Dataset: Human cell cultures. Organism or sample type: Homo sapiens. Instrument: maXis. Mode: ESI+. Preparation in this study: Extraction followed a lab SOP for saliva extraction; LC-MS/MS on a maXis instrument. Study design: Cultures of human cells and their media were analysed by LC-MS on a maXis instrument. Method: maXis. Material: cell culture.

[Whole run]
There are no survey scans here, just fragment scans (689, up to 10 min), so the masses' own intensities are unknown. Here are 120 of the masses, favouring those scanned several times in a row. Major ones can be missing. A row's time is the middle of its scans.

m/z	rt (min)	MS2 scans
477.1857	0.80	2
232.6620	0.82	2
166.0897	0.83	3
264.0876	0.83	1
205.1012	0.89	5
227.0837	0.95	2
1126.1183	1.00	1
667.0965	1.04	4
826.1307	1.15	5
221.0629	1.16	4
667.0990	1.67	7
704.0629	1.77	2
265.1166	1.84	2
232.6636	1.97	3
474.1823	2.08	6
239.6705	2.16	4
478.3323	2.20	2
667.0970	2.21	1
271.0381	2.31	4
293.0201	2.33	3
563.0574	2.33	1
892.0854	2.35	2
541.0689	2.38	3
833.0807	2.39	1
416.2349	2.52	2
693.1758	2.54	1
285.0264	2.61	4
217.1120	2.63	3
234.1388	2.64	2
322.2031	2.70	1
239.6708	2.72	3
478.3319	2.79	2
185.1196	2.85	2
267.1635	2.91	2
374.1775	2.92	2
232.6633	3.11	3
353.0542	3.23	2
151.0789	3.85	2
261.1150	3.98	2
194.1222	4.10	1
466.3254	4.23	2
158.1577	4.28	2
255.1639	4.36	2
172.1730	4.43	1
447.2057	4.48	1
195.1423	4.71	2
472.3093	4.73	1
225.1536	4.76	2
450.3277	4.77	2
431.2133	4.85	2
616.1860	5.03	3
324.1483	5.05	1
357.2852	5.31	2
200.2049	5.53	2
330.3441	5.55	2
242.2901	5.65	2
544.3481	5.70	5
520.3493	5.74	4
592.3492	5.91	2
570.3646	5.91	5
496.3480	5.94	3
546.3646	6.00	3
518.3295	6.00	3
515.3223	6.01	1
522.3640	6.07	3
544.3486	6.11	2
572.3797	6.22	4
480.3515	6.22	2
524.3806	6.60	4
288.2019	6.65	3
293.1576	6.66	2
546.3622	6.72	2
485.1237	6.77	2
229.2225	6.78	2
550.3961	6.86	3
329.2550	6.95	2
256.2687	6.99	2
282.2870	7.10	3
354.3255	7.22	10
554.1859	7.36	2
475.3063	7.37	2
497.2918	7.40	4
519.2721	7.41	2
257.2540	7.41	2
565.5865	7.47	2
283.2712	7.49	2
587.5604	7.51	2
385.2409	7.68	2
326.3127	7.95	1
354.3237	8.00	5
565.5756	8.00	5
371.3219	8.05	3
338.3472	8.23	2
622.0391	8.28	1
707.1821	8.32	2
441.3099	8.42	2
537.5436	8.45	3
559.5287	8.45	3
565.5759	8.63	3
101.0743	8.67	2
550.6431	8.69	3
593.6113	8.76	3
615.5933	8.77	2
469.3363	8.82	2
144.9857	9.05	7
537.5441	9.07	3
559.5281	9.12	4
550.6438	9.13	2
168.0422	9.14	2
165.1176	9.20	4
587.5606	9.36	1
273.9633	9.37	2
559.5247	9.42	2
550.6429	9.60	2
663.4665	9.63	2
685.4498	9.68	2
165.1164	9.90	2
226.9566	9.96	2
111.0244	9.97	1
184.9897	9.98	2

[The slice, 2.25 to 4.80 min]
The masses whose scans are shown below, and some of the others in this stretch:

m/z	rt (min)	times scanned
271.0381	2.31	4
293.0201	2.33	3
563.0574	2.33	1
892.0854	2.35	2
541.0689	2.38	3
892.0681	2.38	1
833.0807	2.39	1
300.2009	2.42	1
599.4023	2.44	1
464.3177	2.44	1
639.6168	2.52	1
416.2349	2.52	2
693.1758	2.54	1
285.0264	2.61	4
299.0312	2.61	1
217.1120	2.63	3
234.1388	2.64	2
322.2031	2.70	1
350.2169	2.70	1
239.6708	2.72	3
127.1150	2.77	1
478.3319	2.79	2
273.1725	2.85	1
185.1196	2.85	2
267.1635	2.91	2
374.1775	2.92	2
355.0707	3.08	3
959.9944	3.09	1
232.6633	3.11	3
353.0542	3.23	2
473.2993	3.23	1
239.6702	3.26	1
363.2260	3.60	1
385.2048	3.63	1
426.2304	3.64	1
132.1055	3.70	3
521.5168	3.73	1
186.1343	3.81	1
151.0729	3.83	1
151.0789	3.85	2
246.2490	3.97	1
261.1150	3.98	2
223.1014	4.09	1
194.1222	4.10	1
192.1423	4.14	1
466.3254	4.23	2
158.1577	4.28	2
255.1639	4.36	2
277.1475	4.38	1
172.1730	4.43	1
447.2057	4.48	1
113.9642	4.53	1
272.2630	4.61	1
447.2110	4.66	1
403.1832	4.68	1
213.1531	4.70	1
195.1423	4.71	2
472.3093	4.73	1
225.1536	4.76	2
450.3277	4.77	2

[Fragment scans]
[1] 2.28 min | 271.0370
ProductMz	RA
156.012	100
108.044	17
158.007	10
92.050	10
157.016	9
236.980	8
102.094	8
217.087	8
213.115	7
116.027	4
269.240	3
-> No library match. Formula: undetermined. Small ions: 92.050 C6H6N+.

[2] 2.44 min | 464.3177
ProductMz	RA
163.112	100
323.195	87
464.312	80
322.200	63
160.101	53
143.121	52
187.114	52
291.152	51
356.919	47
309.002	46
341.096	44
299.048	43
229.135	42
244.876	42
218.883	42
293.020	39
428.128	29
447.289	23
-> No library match. Tentative formulas, best first: C25H42N3O5+, score 0.12. Neutral losses: NH3 to 447.289.

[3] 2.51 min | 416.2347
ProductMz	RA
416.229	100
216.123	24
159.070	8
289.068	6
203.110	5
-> Likely formula C20H33NO8 ([M+H]+, ion C20H34NO8+). A better scan would help confirm this. (p = 0.81).
Ranked candidates for C20H33NO8 [M+H]+: COC(=O)CCC(=O)OCCN1C(C)(C)CC(OC(=O)CCC(=O)O)CC1(C)C (in silico) (0.14) | other (0.86)
Assigned peaks: m/z 416.229 C20H34NO8+ (precursor) | m/z 216.123 C10H18NO4+ | m/z 203.110 C13H15O2+

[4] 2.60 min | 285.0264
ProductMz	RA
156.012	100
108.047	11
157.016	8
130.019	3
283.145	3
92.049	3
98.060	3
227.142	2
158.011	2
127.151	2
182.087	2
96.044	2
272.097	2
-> Likely Sulfachloropyridazine, Nc1ccc(S(=O)(=O)Nc2ccc(Cl)nn2)cc1 (C10H9ClN4O2S, [M+H]+). (p = 0.88).
Ranked candidates for C10H9ClN4O2S [M+H]+: Sulfachloropyridazine, Nc1ccc(S(=O)(=O)Nc2ccc(Cl)nn2)cc1 (0.88) | Sulfaclozine, Nc1ccc(S(=O)(=O)Nc2cncc(Cl)n2)cc1 (0.04) | other (0.08)
Assigned peaks: m/z 156.012 C6H6NO2S+ (piece *S(=O)(=O)c1ccc(N)cc1)

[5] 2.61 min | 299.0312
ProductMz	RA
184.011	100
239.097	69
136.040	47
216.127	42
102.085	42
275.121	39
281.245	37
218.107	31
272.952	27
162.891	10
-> Best ion formula, uncertain: C10H11N4O3S2+. A better scan would help confirm this.

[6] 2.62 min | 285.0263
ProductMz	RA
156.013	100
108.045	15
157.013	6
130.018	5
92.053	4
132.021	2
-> Likely Sulfachloropyridazine, Nc1ccc(S(=O)(=O)Nc2ccc(Cl)nn2)cc1 (C10H9ClN4O2S, [M+H]+). (p = 0.90).
Ranked candidates for C10H9ClN4O2S [M+H]+: Sulfachloropyridazine, Nc1ccc(S(=O)(=O)Nc2ccc(Cl)nn2)cc1 (0.90) | Sulfaclozine, Nc1ccc(S(=O)(=O)Nc2cncc(Cl)n2)cc1 (0.04) | other (0.06)
Assigned peaks: m/z 156.013 C6H6NO2S+ (piece *S(=O)(=O)c1ccc(N)cc1) | m/z 108.045 C6H6NO+

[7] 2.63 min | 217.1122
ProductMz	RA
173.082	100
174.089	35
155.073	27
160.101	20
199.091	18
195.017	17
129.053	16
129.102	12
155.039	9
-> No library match. Tentative formulas, best first: C11H13N4O+, score 0.30.

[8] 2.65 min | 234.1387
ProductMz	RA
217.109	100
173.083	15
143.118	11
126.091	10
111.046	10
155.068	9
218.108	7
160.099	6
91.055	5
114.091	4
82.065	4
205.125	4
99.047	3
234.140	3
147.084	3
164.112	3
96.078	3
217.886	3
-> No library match. Formula: undetermined.

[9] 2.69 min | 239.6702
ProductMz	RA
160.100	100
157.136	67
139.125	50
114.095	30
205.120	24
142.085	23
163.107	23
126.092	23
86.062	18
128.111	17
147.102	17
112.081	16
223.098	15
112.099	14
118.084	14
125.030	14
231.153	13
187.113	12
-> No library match. Formula: undetermined.

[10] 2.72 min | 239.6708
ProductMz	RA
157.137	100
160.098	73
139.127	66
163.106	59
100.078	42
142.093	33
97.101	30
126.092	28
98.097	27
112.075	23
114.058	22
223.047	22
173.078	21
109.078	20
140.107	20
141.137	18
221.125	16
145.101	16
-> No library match. Formula: undetermined.

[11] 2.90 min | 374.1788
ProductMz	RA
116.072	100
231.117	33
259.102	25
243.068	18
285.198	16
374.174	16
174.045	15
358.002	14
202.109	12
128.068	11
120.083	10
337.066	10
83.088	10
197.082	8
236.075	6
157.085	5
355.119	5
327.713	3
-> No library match. Formula: undetermined. Small ions: 116.072 C5H10NO2+, 83.088 C6H11+.

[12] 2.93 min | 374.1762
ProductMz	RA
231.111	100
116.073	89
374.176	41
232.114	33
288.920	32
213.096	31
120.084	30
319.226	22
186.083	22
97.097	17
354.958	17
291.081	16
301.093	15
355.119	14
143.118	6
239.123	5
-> Best ion formula, uncertain: C19H24N3O5+. A better scan would help confirm this.

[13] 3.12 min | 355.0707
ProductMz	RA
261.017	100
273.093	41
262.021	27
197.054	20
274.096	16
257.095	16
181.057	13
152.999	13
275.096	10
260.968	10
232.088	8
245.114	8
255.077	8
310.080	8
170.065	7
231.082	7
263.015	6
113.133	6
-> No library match. Formula: undetermined. Neutral losses: H3PO4 to 257.095. Small ions: 113.133 C8H17+.

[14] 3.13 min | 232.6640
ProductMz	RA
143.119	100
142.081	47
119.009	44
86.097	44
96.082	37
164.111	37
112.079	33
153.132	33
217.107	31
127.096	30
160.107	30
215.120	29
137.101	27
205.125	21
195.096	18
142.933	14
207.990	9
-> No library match. Formula: undetermined.

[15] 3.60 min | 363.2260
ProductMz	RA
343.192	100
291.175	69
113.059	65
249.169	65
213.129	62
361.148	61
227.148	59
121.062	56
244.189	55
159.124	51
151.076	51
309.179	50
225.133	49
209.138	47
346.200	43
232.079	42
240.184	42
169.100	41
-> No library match. Formula: undetermined. Neutral losses: NH3 to 346.200.

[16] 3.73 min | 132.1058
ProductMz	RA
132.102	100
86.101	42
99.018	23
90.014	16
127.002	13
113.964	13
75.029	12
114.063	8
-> Best ion formula, uncertain: C6H14NO2+.

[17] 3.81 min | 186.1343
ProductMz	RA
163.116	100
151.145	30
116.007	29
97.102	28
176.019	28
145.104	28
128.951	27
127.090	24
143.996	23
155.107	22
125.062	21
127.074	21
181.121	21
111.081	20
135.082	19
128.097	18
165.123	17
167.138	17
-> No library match. Formula: undetermined.

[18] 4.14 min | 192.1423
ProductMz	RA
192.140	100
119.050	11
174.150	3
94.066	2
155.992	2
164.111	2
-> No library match. Formula: undetermined. Neutral losses: C2H4 to 164.111.

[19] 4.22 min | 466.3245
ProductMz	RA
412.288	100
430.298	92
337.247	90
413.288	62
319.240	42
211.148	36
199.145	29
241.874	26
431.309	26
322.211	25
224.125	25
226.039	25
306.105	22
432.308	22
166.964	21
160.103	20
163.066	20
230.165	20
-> Ion formula C26H44NO6+; adduct and structure open. A better scan would help confirm this. (p = 0.93).
Ranked candidates for C26H43NO6 [M+H]+: CC(CCC(=O)NCC(=O)O)C1CCC2C3CC(O)C4C(O)CCCC4(C)C3CC(O)C12C (0.04) | glycohyocholic acid, CC(CCC(=O)NCC(=O)O)C1CCC2C3C(O)C(O)C4CC(O)CCC4(C)C3CCC12C (0.03) | CC(CCC(=O)NCC(=O)O)C1CCC2C3(O)CCC4CC(O)CCC4(C)C3CC(O)C12C (0.03) | other (0.90)
Assigned peaks: m/z 430.298 C26H40NO4+ | m/z 413.288 C23H41O6+ | m/z 412.288 C26H38NO3+ | m/z 211.148 C16H19+

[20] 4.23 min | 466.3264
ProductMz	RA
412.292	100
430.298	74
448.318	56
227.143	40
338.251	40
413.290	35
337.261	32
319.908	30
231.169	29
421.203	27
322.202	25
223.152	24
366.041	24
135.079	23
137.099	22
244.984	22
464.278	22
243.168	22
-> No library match. Formula: undetermined. Neutral losses: H2O to 448.318, 3 H2O to 412.292.

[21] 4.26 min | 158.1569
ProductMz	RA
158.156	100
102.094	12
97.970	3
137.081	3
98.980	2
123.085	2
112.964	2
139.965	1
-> Best ion formula, uncertain: C9H20NO+. A better scan would help confirm this.

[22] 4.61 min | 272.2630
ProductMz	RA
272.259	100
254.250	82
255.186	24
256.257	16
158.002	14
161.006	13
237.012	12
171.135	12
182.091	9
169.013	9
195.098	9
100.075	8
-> Best ion formula, uncertain: C16H34NO2+. A better scan would help confirm this.

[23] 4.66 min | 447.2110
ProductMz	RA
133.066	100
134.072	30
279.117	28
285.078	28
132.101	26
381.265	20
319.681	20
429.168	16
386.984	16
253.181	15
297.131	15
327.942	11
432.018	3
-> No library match. Tentative formulas, best first: C30H27N2O2+, score 0.13.

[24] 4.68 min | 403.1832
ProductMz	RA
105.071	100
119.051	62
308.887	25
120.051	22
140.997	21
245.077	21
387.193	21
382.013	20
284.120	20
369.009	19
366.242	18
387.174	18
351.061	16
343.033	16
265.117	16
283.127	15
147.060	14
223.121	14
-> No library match. Formula: undetermined. Neutral losses: C6H12O6 to 223.121. Small ions: 105.071 C8H9+.

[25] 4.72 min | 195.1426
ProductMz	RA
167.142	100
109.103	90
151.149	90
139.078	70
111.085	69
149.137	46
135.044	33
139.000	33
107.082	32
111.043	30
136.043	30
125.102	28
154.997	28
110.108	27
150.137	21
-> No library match. Formula: undetermined. Neutral losses: CH2O2 to 149.137, C4H8 to 139.078.

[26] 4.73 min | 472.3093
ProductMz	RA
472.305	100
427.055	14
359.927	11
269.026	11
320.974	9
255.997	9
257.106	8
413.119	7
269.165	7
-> Best ion formula, uncertain: C26H43NNaO5+. This ion alone may not settle the call.

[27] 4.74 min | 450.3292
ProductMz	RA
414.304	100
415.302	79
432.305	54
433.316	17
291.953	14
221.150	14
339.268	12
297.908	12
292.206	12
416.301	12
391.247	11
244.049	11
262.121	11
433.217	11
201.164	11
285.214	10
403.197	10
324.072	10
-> Ion formula C26H44NO5+; adduct and structure open. A better scan would help confirm this. Much of the strong signal is not assigned to this ion.

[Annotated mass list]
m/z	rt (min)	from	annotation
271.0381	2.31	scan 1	unknown
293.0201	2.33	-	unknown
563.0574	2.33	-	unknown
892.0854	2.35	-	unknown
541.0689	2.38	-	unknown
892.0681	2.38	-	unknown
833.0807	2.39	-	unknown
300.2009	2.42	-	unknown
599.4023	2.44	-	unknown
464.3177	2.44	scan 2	unknown
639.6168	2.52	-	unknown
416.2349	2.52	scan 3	probably C20H33NO8 [M+H]+
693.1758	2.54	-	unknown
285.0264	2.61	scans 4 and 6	likely Sulfachloropyridazine, C10H9ClN4O2S [M+H]+, often an added standard
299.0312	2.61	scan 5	tentatively C10H11N4O3S2+
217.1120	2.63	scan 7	unknown
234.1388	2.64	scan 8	unknown
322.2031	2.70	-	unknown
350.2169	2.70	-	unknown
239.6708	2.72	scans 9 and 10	unknown
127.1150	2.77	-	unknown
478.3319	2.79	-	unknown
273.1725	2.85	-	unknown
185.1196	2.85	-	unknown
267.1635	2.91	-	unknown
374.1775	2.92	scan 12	tentatively C19H24N3O5+
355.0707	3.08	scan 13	unknown
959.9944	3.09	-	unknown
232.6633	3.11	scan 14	unknown
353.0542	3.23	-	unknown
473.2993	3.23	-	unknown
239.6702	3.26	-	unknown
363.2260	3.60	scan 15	unknown
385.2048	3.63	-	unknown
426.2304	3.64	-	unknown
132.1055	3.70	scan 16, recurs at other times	tentatively C6H14NO2+ (perhaps background, or a peak's tail)
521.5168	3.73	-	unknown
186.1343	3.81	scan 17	unknown
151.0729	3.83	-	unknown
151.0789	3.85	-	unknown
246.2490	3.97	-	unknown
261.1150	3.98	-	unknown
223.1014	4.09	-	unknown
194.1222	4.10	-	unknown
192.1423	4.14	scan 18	unknown
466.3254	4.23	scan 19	probably C26H44NO6+
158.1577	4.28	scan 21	tentatively C9H20NO+
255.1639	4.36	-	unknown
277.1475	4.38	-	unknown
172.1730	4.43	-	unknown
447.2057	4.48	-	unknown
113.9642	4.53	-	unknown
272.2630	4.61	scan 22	tentatively C16H34NO2+
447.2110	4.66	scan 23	unknown
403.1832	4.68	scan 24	unknown
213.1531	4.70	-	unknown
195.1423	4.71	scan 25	unknown
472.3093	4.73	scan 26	tentatively C26H43NNaO5+
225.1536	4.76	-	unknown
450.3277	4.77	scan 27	probably C26H44NO5+ (the spectrum may be mixed)